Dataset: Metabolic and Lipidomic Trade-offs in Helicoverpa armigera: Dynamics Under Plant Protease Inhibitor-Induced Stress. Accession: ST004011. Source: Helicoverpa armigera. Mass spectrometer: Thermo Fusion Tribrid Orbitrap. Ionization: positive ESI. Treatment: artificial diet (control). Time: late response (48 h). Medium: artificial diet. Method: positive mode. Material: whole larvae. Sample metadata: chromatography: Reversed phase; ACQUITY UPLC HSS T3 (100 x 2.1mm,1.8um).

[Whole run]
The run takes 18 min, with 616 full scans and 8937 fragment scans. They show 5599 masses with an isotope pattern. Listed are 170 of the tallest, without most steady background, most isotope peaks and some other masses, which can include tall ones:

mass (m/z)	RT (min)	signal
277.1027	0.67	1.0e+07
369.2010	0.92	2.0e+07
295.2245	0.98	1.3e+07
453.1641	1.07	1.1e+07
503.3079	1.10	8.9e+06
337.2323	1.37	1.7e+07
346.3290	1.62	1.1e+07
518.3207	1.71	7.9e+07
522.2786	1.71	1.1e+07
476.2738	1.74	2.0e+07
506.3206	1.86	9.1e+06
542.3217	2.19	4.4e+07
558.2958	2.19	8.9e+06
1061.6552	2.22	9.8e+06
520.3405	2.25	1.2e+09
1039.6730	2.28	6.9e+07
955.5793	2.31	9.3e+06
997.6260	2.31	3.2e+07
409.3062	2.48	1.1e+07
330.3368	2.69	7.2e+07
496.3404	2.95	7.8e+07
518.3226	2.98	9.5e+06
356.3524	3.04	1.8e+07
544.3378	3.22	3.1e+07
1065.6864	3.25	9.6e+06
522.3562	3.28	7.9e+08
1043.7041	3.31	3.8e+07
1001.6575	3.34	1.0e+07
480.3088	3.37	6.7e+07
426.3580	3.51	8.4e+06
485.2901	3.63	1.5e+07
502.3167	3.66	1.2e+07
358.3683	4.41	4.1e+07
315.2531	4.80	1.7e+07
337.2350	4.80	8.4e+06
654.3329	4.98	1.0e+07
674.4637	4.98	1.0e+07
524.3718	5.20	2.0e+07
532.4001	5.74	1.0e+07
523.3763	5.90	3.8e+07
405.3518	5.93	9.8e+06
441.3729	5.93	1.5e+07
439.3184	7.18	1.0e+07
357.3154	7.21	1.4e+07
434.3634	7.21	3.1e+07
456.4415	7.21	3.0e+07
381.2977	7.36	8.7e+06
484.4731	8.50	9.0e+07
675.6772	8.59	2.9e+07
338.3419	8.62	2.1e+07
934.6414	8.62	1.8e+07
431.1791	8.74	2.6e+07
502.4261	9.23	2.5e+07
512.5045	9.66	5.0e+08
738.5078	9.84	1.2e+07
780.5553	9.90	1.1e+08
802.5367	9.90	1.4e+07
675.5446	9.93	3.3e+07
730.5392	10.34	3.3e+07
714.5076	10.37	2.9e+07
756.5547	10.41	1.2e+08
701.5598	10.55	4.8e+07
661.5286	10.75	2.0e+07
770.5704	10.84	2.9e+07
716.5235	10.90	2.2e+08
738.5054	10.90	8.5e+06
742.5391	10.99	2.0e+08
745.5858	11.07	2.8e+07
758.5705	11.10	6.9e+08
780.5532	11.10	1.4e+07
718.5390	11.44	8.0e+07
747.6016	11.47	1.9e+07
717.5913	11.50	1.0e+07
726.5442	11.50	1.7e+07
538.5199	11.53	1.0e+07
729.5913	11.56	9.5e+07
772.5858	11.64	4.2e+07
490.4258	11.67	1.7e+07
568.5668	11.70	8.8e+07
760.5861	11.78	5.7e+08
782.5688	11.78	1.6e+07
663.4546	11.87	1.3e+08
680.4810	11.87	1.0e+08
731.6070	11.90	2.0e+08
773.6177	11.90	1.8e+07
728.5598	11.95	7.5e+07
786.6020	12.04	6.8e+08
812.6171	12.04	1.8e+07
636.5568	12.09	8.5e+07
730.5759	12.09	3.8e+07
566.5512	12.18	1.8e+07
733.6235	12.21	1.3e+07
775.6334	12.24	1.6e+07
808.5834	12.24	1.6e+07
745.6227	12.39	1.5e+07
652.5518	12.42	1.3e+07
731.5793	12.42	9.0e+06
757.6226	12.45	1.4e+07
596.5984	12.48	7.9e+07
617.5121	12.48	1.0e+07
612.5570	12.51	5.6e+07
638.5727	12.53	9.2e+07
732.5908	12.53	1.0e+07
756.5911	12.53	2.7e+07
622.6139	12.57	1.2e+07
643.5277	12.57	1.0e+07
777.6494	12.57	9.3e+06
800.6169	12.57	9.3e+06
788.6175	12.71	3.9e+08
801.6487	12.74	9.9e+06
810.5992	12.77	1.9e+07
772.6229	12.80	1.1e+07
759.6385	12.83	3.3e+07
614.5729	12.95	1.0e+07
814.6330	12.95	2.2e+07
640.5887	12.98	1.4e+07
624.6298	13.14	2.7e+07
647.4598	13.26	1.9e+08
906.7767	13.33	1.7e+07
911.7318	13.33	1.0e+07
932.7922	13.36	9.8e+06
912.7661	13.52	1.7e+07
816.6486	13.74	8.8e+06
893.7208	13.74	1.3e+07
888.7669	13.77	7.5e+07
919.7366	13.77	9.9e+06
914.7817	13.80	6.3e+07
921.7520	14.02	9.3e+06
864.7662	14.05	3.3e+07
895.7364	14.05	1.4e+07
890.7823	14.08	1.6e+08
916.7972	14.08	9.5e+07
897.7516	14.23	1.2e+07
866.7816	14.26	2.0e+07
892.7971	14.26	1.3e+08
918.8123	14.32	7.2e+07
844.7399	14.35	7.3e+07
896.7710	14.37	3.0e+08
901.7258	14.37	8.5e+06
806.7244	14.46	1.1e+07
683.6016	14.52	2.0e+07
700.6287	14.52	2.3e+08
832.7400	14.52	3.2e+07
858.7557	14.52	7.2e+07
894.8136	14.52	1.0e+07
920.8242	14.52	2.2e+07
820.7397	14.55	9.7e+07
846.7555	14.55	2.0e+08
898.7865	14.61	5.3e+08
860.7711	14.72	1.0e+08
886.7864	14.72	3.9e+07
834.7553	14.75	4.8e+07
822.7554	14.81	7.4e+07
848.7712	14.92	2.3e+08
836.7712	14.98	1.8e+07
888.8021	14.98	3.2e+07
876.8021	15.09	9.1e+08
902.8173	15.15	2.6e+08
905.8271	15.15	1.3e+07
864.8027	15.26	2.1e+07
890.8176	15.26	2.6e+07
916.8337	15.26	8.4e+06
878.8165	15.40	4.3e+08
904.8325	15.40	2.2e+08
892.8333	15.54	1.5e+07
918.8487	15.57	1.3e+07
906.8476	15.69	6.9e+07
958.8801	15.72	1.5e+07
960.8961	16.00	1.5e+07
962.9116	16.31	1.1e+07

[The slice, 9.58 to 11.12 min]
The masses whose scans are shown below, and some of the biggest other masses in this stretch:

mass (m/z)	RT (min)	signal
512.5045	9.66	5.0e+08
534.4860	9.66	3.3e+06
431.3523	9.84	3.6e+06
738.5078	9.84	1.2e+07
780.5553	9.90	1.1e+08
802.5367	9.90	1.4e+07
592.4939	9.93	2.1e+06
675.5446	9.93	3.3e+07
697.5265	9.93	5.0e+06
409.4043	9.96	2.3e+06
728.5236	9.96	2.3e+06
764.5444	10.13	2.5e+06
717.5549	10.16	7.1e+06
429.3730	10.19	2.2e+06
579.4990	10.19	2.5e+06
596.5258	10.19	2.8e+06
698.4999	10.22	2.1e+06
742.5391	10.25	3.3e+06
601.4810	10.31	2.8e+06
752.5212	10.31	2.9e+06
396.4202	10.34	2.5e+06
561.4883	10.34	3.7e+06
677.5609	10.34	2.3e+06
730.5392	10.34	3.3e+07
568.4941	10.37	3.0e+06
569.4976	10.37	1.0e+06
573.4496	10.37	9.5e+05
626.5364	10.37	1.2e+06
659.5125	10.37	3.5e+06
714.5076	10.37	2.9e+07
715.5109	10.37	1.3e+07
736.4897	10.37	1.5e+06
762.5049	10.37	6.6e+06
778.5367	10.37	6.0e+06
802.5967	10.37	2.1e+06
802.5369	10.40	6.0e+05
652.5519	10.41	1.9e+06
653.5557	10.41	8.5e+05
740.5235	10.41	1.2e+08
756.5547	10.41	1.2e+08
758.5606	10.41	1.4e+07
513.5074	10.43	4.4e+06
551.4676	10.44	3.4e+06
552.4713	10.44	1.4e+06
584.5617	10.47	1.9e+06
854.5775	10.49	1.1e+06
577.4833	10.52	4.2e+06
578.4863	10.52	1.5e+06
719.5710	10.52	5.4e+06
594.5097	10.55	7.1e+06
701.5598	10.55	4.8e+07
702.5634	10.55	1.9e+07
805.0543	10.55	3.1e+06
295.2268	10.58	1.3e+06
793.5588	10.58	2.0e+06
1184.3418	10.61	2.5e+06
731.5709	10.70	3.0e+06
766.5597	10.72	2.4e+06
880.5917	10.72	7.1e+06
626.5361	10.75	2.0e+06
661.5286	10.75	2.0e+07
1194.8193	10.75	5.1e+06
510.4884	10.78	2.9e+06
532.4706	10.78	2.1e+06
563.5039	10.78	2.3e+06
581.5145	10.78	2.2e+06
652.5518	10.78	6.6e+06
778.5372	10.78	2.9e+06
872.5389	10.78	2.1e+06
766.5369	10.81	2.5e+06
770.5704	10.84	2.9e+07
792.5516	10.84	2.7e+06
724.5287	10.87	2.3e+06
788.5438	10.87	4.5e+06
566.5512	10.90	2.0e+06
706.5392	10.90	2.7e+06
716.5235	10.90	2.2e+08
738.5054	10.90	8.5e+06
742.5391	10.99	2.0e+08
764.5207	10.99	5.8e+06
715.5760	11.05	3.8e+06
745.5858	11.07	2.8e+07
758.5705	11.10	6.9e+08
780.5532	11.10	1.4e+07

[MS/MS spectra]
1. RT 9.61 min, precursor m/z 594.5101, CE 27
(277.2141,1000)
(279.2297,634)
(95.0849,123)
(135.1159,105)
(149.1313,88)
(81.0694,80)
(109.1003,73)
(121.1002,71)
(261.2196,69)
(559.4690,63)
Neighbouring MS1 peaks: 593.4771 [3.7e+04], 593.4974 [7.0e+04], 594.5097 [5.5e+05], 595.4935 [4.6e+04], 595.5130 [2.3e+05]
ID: Ion C36H68NO5+, likely [M+NH4]+ of C36H64O5; structure open. Class: Fatty Acyls.
Fragment ions: m/z 81.0694 C6H9+; m/z 95.0849 C7H11+; m/z 109.1003 C8H13+; m/z 121.1002 C9H13+; m/z 135.1159 C10H15+; m/z 149.1313 C11H17+; m/z 261.2196 C18H29O+; m/z 277.2141 C18H29O2+; m/z 279.2297 C18H31O2+; m/z 559.4690 C36H63O4+ loss of H2O + NH3

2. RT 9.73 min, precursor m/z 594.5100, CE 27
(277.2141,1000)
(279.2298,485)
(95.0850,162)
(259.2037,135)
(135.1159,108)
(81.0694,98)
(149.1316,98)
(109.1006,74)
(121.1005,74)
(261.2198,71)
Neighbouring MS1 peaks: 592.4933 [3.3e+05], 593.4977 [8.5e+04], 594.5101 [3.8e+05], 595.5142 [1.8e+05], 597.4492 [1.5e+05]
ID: Ion C36H68NO5+, likely [M+NH4]+ of C36H64O5; structure open.
Fragment ions: m/z 81.0694 C6H9+; m/z 95.0850 C7H11+; m/z 109.1006 C8H13+; m/z 121.1005 C9H13+; m/z 135.1159 C10H15+; m/z 149.1316 C11H17+; m/z 259.2037 C18H27O+; m/z 261.2198 C18H29O+; m/z 277.2141 C18H29O2+; m/z 279.2298 C18H31O2+

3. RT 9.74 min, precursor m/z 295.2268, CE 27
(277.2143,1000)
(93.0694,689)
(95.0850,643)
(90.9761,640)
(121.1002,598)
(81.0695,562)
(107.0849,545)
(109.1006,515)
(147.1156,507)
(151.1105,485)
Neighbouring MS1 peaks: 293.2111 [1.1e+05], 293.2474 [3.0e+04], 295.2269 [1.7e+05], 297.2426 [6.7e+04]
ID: Ion formula C18H31O3+; adduct and structure open.
Fragment ions: m/z 81.0695 C6H9+; m/z 93.0694 C7H9+; m/z 95.0850 C7H11+; m/z 107.0849 C8H11+; m/z 109.1006 C8H13+; m/z 121.1002 C9H13+; m/z 147.1156 C11H15+; m/z 151.1105 C10H15O+; m/z 277.2143 C18H29O2+ loss of H2O

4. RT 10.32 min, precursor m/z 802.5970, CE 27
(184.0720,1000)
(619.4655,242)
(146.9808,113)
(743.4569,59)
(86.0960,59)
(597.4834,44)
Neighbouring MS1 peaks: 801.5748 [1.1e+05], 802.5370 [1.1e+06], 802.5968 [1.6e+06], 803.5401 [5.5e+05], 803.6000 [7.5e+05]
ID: Probably PC 36:2;O, C44H84NO9P, as [M+H]+.
Fragment ions: m/z 86.0960 C5H12N+; m/z 184.0720 C5H15NO4P+; m/z 597.4834 C32H70O7P+; m/z 619.4655 C34H68O7P+

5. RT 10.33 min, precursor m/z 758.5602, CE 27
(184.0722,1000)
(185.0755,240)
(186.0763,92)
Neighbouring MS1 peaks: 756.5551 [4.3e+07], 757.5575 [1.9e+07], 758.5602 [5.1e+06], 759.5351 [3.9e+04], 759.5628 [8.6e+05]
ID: Probably PC 34:3, C42H78NO8P, as [M+H]+. The selected precursor is its M+2 isotope peak.

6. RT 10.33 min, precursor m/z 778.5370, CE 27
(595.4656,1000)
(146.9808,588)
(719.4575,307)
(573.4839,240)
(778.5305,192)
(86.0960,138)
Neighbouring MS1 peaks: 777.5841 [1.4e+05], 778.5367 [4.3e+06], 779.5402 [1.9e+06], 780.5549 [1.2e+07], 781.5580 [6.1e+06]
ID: Tentative composition C42H78NNaO8P+.
Fragment ions: m/z 86.0960 C5H12N+; m/z 146.9808 C2H5NaO4P+; m/z 719.4575 C39H69NaO8P+ loss of C3H9N; m/z 778.5305 C42H78NNaO8P+ precursor

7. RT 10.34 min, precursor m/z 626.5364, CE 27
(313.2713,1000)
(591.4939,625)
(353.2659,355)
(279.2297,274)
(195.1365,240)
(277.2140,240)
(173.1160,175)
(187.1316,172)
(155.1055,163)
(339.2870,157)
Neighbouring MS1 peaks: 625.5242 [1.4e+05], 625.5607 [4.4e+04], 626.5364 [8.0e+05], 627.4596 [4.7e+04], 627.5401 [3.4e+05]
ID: Tentative composition C37H72NO6+.
Fragment ions: m/z 155.1055 C9H15O2+; m/z 173.1160 C9H17O3+; m/z 187.1316 C10H19O3+; m/z 195.1365 C12H19O2+; m/z 277.2140 C18H29O2+; m/z 279.2297 C18H31O2+; m/z 313.2713 C19H37O3+; m/z 339.2870 C21H39O3+; m/z 353.2659 C21H37O4+; m/z 591.4939 C37H67O5+ loss of H2O + NH3

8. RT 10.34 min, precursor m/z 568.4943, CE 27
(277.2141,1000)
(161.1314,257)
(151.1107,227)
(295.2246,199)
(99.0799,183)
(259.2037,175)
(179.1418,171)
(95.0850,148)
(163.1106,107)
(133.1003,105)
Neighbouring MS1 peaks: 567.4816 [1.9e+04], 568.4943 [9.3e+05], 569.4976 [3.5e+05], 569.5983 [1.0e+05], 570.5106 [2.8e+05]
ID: Tentative composition C34H66NO5+.
Fragment ions: m/z 95.0850 C7H11+; m/z 99.0799 C6H11O+; m/z 133.1003 C10H13+; m/z 151.1107 C10H15O+; m/z 161.1314 C12H17+; m/z 163.1106 C11H15O+; m/z 179.1418 C12H19O+; m/z 259.2037 C18H27O+; m/z 277.2141 C18H29O2+; m/z 295.2246 C18H31O3+

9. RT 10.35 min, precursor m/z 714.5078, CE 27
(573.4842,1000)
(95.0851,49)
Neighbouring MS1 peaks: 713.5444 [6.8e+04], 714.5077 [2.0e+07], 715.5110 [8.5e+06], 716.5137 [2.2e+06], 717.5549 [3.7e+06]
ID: Level 3: PE 34:3 | C39H72NO8P | [M+H]+.
Fragment ions: m/z 95.0851 C7H11+; m/z 573.4842 C37H65O4+

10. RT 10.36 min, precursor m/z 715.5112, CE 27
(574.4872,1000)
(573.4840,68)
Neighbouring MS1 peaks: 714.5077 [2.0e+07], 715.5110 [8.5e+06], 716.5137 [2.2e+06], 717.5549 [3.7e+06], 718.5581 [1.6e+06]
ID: Ion formula C39H73NO8P+; adduct and structure open. The selected precursor is its M+1 isotope peak.

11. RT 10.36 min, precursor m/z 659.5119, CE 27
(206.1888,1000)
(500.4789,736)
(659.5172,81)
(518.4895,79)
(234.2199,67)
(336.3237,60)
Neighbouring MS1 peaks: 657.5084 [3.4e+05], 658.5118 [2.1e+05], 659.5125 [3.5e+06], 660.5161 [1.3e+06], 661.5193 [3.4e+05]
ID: Probably PE-Cer 34:2;O2, C36H71N2O6P, as [M+H]+.
Fragment ions: m/z 206.1888 C14H24N+; m/z 234.2199 C16H28N+; m/z 336.3237 C22H42NO+; m/z 500.4789 C34H62NO+; m/z 518.4895 C34H64NO2+

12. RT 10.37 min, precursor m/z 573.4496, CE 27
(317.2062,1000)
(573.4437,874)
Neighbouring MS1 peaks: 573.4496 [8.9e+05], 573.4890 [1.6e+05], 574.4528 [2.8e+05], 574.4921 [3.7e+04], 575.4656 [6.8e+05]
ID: Tentative composition C34H62NaO5+.
Fragment ions: m/z 317.2062 C18H30NaO3+; m/z 573.4437 C34H62NaO5+ precursor

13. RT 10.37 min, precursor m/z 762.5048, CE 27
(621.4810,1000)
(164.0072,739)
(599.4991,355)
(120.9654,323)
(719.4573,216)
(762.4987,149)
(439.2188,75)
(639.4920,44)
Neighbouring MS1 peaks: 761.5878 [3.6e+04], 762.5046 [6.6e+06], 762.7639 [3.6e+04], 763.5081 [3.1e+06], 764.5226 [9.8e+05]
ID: Ion C41H74NNaO8P+, likely [M+Na]+ of C41H74NO8P; structure open. Class: Glycerophospholipids.
Fragment ions: m/z 164.0072 C2H8NNaO4P+; m/z 439.2188 C21H37NaO6P+; m/z 621.4810 C39H66NaO4+; m/z 719.4573 C39H69NaO8P+ loss of C2H5N; m/z 762.4987 C41H74NNaO8P+ precursor

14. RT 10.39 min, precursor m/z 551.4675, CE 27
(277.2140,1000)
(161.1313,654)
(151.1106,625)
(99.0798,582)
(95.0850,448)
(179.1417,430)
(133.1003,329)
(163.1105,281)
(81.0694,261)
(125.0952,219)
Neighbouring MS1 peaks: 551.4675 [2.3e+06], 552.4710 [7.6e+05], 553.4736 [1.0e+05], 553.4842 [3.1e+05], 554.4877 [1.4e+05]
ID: Tentative composition C34H63O5+.
Fragment ions: m/z 81.0694 C6H9+; m/z 95.0850 C7H11+; m/z 99.0798 C6H11O+; m/z 125.0952 C8H13O+; m/z 133.1003 C10H13+; m/z 151.1106 C10H15O+; m/z 161.1313 C12H17+; m/z 163.1105 C11H15O+; m/z 179.1417 C12H19O+; m/z 277.2140 C18H29O2+

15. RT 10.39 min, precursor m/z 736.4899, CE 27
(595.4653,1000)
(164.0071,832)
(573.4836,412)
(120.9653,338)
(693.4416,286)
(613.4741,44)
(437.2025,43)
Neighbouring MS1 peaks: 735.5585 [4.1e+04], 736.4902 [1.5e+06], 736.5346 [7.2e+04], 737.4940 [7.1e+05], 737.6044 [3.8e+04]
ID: Appears at about the same time as scan 9, and together they fit one molecule, C39H72NO8P, as [M+H]+ there and [M+Na]+ here. So this ion is probably C39H72NNaO8P+.
Fragment ions: m/z 164.0071 C2H8NNaO4P+; m/z 437.2025 C21H35NaO6P+; m/z 595.4653 C37H64NaO4+; m/z 693.4416 C37H67NaO8P+ loss of C2H5N

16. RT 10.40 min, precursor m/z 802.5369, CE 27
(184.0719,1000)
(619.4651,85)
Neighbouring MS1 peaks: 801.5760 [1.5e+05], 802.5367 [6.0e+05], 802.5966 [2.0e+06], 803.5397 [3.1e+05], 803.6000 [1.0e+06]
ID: Tentative composition C44H78NNaO8P+. Class: Glycerophospholipids. The spectrum may be mixed.

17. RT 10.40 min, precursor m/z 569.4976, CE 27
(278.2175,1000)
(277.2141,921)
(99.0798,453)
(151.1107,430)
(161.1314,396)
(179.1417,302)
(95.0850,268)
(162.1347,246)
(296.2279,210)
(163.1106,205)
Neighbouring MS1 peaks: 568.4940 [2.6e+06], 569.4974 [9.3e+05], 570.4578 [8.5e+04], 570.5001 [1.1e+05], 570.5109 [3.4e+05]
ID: Small ions: 163.1106 C11H15O+, 161.1314 C12H17+, 151.1107 C10H15O+, 99.0798 C6H11O+, 95.0850 C7H11+.

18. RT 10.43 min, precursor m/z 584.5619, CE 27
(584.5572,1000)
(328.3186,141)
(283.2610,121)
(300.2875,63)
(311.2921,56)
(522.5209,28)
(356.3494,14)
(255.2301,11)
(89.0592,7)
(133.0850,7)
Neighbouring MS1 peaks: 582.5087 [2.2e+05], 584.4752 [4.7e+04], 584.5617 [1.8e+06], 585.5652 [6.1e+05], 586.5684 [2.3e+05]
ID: Tentative composition C36H74NO4+.
Fragment ions: m/z 255.2301 C16H31O2+; m/z 283.2610 C18H35O2+; m/z 300.2875 C18H38NO2+; m/z 311.2921 C20H39O2+; m/z 328.3186 C20H42NO2+; m/z 356.3494 C22H46NO2+; m/z 522.5209 C34H68NO2+ loss of C2H6O2; m/z 584.5572 C36H74NO4+ precursor

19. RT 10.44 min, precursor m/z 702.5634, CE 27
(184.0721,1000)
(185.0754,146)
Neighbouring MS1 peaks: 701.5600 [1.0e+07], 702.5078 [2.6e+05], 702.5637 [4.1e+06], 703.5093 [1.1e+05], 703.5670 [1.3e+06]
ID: Lipid SM 34:2;O2 (C39H77N2O6P, [M+H]+); chains and positions are not fixed. The selected precursor is its M+1 isotope peak.

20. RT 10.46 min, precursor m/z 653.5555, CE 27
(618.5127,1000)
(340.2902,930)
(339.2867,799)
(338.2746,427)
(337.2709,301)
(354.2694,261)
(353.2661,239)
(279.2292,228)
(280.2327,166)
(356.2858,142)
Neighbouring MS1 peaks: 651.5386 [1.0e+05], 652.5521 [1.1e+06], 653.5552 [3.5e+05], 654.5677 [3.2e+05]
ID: Ion formula C39H74NO6+; adduct and structure open. The selected precursor is its M+1 isotope peak.

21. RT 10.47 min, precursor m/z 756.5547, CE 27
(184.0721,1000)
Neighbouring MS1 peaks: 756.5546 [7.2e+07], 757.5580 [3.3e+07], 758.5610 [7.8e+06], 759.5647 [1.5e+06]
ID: Ion C42H79NO8P+, likely [M+H]+ of C42H78NO8P; structure open.
Fragment ions: m/z 184.0721 C5H15NO4P+

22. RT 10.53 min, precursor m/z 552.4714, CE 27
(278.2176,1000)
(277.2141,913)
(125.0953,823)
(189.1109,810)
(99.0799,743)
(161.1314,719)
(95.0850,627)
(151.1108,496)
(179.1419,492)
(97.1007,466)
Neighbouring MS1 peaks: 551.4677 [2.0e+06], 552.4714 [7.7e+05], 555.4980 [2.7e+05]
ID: Tentative composition C34H63O5+. The selected precursor is its M+1 isotope peak.

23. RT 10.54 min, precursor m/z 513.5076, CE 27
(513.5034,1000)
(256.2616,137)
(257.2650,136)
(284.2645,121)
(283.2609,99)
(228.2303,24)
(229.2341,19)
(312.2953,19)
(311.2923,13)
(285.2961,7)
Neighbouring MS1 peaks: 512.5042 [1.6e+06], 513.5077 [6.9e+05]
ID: Ion formula C32H66NO3+; adduct and structure open. The selected precursor is its M+1 isotope peak.

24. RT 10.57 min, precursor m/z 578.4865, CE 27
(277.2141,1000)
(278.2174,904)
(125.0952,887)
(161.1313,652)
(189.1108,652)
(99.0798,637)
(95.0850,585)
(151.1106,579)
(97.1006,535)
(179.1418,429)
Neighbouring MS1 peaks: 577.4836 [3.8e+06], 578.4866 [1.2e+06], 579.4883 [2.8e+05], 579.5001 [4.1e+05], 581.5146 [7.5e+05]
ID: Small ions: 161.1313 C12H17+, 151.1106 C10H15O+, 125.0952 C8H13O+, 99.0798 C6H11O+, 97.1006 C7H13+, 95.0850 C7H11+.

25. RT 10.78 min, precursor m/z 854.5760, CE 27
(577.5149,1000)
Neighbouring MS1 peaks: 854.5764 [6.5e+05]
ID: Fragments are those of a phosphatidylinositol. Mass fits PI 34:1, C43H81O13P, as [M+NH4]+. Only the total of carbons and double bonds is known.
Fragment ions: m/z 577.5149 C37H69O4+

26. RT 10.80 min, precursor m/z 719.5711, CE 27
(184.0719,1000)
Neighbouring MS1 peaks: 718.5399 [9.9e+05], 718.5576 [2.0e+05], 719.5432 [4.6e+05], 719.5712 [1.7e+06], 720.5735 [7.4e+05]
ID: Ion C39H80N2O7P+, likely [M+H]+ of C39H79N2O7P; structure open.
Fragment ions: m/z 184.0719 C5H15NO4P+

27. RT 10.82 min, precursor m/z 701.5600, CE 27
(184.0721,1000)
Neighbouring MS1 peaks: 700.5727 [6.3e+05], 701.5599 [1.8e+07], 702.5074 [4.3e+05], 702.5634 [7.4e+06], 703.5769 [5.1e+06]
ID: Ion C39H78N2O6P+, likely [M+H]+ of C39H77N2O6P; structure open. Class: Sphingolipids.
Fragment ions: m/z 184.0721 C5H15NO4P+

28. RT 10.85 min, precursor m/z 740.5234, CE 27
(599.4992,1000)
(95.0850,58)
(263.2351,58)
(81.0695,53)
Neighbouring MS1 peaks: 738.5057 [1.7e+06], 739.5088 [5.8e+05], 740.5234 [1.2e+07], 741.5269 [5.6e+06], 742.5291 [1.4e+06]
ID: This mass peaks at the same time as that of scan 13, and the two masses fit one molecule, C41H74NO8P, as [M+Na]+ there and [M+H]+ here. [M+H]+ of PE 36:4, C41H74NO8P (rule-based lipid annotation).
Fragment ions: m/z 81.0695 C6H9+; m/z 95.0850 C7H11+; m/z 263.2351 C18H31O+; m/z 599.4992 C39H67O4+

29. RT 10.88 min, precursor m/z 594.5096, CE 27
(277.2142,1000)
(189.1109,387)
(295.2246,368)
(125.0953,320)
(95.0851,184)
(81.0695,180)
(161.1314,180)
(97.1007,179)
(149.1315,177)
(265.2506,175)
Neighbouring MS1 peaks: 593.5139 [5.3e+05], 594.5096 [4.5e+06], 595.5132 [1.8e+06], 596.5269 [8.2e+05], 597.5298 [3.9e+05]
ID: Ion C36H68NO5+, likely [M+NH4]+ of C36H64O5; structure open.
Fragment ions: m/z 81.0695 C6H9+; m/z 95.0851 C7H11+; m/z 97.1007 C7H13+; m/z 125.0953 C8H13O+; m/z 149.1315 C11H17+; m/z 161.1314 C12H17+; m/z 189.1109 C9H17O4+; m/z 265.2506 C18H33O+; m/z 277.2142 C18H29O2+; m/z 295.2246 C18H31O3+

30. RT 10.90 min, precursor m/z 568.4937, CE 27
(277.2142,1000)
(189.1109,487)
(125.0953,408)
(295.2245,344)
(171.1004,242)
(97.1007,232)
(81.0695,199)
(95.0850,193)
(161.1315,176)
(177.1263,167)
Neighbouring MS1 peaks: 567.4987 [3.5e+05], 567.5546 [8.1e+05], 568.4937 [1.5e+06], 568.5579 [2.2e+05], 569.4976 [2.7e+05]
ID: Tentative composition C34H66NO5+.
Fragment ions: m/z 81.0695 C6H9+; m/z 95.0850 C7H11+; m/z 97.1007 C7H13+; m/z 125.0953 C8H13O+; m/z 161.1315 C12H17+; m/z 171.1004 C9H15O3+; m/z 177.1263 C12H17O+; m/z 189.1109 C9H17O4+; m/z 277.2142 C18H29O2+; m/z 295.2245 C18H31O3+

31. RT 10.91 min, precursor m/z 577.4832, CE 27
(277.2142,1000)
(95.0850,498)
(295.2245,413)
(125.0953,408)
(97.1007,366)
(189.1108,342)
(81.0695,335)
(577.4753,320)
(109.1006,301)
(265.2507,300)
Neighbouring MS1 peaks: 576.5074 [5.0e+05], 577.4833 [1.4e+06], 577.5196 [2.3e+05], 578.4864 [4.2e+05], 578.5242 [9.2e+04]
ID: This mass peaks at the same time as that of scan 1, and together they fit one molecule, C36H64O5, as [M+NH4]+ there and [M+H]+ here. The ion is then C36H65O5+.
Fragment ions: m/z 81.0695 C6H9+; m/z 95.0850 C7H11+; m/z 97.1007 C7H13+; m/z 109.1006 C8H13+; m/z 125.0953 C8H13O+; m/z 189.1108 C9H17O4+; m/z 265.2507 C18H33O+; m/z 277.2142 C18H29O2+; m/z 295.2245 C18H31O3+; m/z 577.4753 C36H65O5+ precursor

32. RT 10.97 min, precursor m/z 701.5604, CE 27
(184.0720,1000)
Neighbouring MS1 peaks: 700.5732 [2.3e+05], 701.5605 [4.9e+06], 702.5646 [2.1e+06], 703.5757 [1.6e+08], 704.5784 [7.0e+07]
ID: Ion C39H78N2O6P+, likely [M+H]+ of C39H77N2O6P; structure open. Class: Sphingolipids.
Fragment ions: m/z 184.0720 C5H15NO4P+

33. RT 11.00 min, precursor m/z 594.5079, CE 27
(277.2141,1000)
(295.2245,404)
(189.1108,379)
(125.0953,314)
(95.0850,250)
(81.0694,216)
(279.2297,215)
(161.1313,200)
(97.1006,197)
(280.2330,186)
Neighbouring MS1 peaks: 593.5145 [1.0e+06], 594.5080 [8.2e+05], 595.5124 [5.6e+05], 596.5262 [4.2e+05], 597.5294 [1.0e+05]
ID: Ion C36H68NO5+, likely [M+NH4]+ of C36H64O5; structure open.
Fragment ions: m/z 81.0694 C6H9+; m/z 95.0850 C7H11+; m/z 97.1006 C7H13+; m/z 125.0953 C8H13O+; m/z 161.1313 C12H17+; m/z 189.1108 C9H17O4+; m/z 277.2141 C18H29O2+; m/z 279.2297 C18H31O2+; m/z 295.2245 C18H31O3+

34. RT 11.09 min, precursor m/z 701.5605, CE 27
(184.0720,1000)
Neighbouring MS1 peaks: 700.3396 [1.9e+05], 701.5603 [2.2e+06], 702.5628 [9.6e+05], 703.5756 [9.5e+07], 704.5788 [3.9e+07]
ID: Ion C39H78N2O6P+, likely [M+H]+ of C39H77N2O6P; structure open. Class: Sphingolipids.
Fragment ions: m/z 184.0720 C5H15NO4P+

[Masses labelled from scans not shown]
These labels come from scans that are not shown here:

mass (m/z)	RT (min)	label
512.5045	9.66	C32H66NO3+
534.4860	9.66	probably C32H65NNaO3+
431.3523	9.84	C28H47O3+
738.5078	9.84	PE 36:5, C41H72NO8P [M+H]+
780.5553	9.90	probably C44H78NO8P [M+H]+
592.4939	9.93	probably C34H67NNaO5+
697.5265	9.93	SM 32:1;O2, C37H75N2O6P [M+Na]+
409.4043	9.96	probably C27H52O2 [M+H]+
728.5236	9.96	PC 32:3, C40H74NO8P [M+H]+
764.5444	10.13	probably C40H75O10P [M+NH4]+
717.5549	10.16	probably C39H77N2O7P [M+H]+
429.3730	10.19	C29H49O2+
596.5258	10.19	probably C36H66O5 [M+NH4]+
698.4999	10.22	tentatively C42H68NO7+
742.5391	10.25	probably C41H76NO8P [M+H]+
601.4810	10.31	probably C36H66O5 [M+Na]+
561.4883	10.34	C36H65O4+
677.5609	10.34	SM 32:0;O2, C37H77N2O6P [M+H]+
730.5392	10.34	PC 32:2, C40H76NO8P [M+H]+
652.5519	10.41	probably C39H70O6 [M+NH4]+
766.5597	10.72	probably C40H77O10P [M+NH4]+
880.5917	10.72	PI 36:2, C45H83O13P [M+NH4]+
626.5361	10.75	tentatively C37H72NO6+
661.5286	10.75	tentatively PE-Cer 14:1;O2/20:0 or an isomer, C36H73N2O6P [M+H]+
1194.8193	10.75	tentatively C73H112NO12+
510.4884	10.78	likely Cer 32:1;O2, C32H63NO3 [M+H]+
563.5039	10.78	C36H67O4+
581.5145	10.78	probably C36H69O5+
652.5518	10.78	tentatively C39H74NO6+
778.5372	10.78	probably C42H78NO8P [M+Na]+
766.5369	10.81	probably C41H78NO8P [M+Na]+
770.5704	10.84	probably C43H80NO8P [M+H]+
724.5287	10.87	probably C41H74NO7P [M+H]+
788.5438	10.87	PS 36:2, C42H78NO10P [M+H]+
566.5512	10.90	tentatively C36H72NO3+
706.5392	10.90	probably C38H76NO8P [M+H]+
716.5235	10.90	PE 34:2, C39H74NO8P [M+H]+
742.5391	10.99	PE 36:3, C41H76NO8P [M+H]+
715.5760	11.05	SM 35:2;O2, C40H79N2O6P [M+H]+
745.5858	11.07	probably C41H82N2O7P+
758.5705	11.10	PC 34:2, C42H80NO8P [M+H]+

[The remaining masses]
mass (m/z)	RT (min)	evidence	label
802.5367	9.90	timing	probably [M+Na]+ of the molecule that gives 780.5553 (C44H78NO8P)
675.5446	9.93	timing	probably [M+H]+ of the molecule that gives 697.5265 (SM 32:1;O2)
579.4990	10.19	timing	probably [M+H]+ of the molecule that gives 596.5258 (C36H66O5)
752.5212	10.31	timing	probably [M+Na]+ of the molecule that gives 730.5392 (PC 32:2)
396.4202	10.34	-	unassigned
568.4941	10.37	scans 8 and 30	tentatively C34H66NO5+
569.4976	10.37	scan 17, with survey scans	probably an isotope peak of 568.4941
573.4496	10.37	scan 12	tentatively C34H62NaO5+
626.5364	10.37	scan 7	tentatively C37H72NO6+
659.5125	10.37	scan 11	likely PE-Cer 34:2;O2, C36H71N2O6P [M+H]+
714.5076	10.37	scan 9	PE 34:3, C39H72NO8P [M+H]+
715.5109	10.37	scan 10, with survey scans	probably an isotope peak of 714.5076
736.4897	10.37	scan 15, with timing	probably [M+Na]+ of the molecule that gives 714.5076 (PE 34:3)
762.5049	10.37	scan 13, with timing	probably [M+Na]+ of the molecule that gives 740.5235 (PE 36:4)
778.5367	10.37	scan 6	tentatively C42H78NNaO8P+
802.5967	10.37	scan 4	likely PC 36:2;O, C44H84NO9P [M+H]+
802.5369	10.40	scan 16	tentatively C44H78NNaO8P+ (the spectrum may be mixed)
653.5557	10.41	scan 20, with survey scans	probably an isotope peak of 652.5519
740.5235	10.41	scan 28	PE 36:4, C41H74NO8P [M+H]+
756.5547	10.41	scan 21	probably C42H78NO8P [M+H]+
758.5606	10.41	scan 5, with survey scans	probably an isotope peak of 756.5547
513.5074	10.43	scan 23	perhaps an isotope peak of C32H66NO3+
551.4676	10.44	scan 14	tentatively C34H63O5+
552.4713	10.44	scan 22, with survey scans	probably an isotope peak of 551.4676
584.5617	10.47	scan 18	tentatively C36H74NO4+
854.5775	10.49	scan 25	PI 34:1, C43H81O13P [M+NH4]+
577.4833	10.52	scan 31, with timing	probably [M+H]+ of the molecule that gives 594.5097 (C36H64O5)
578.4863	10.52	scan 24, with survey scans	probably an isotope peak of 577.4833
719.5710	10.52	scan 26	probably C39H79N2O7P [M+H]+
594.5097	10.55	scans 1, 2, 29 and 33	probably C36H64O5 [M+NH4]+
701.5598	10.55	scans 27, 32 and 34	probably C39H77N2O6P [M+H]+
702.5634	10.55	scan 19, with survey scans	probably an isotope peak of 701.5598
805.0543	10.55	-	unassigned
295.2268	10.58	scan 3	C18H31O3+
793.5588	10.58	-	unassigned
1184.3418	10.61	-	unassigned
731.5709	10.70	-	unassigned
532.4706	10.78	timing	probably [M+Na]+ of the molecule that gives 510.4884 (likely Cer 32:1;O2)
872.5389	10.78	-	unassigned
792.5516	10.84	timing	probably [M+Na]+ of the molecule that gives 770.5704 (C43H80NO8P)
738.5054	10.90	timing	probably [M+Na]+ of the molecule that gives 716.5235 (PE 34:2)
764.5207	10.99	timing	probably [M+Na]+ of the molecule that gives 742.5391 (PE 36:3)
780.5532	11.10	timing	probably [M+Na]+ of the molecule that gives 758.5705 (PC 34:2)

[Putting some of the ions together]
- At 9.90 min, 2 masses probably come from one molecule, C44H78NO8P: 780.5553 [M+H]+ and 802.5367 [M+Na]+.
- At 9.93 min, 2 masses probably come from one molecule, SM 32:1;O2 (C37H75N2O6P): 697.5265 [M+Na]+ and 675.5446 [M+H]+.
- At 10.19 min, 2 masses probably come from one molecule, C36H66O5: 596.5258 [M+NH4]+ and 579.4990 [M+H]+.
- At 10.34 min, 2 masses probably come from one molecule, PC 32:2 (C40H76NO8P): 730.5392 [M+H]+ and 752.5212 [M+Na]+.
- At 10.37 min, 2 masses probably come from one molecule, PE 34:3 (C39H72NO8P): 714.5076 [M+H]+ and 736.4897 [M+Na]+.
- At 10.41 min, 2 masses probably come from one molecule, PE 36:4 (C41H74NO8P): 740.5235 [M+H]+ and 762.5049 [M+Na]+.
- At 10.55 min, 2 masses probably come from one molecule, C36H64O5: 594.5097 [M+NH4]+ and 577.4833 [M+H]+.
- At 10.78 min, 2 masses probably come from one molecule, likely Cer 32:1;O2 (C32H63NO3): 510.4884 [M+H]+ and 532.4706 [M+Na]+.
- At 10.84 min, 2 masses probably come from one molecule, C43H80NO8P: 770.5704 [M+H]+ and 792.5516 [M+Na]+.
- At 10.90 min, 2 masses probably come from one molecule, PE 34:2 (C39H74NO8P): 716.5235 [M+H]+ and 738.5054 [M+Na]+.
- At 10.99 min, 2 masses probably come from one molecule, PE 36:3 (C41H76NO8P): 742.5391 [M+H]+ and 764.5207 [M+Na]+.
- At 11.10 min, 2 masses probably come from one molecule, PC 34:2 (C42H80NO8P): 758.5705 [M+H]+ and 780.5532 [M+Na]+.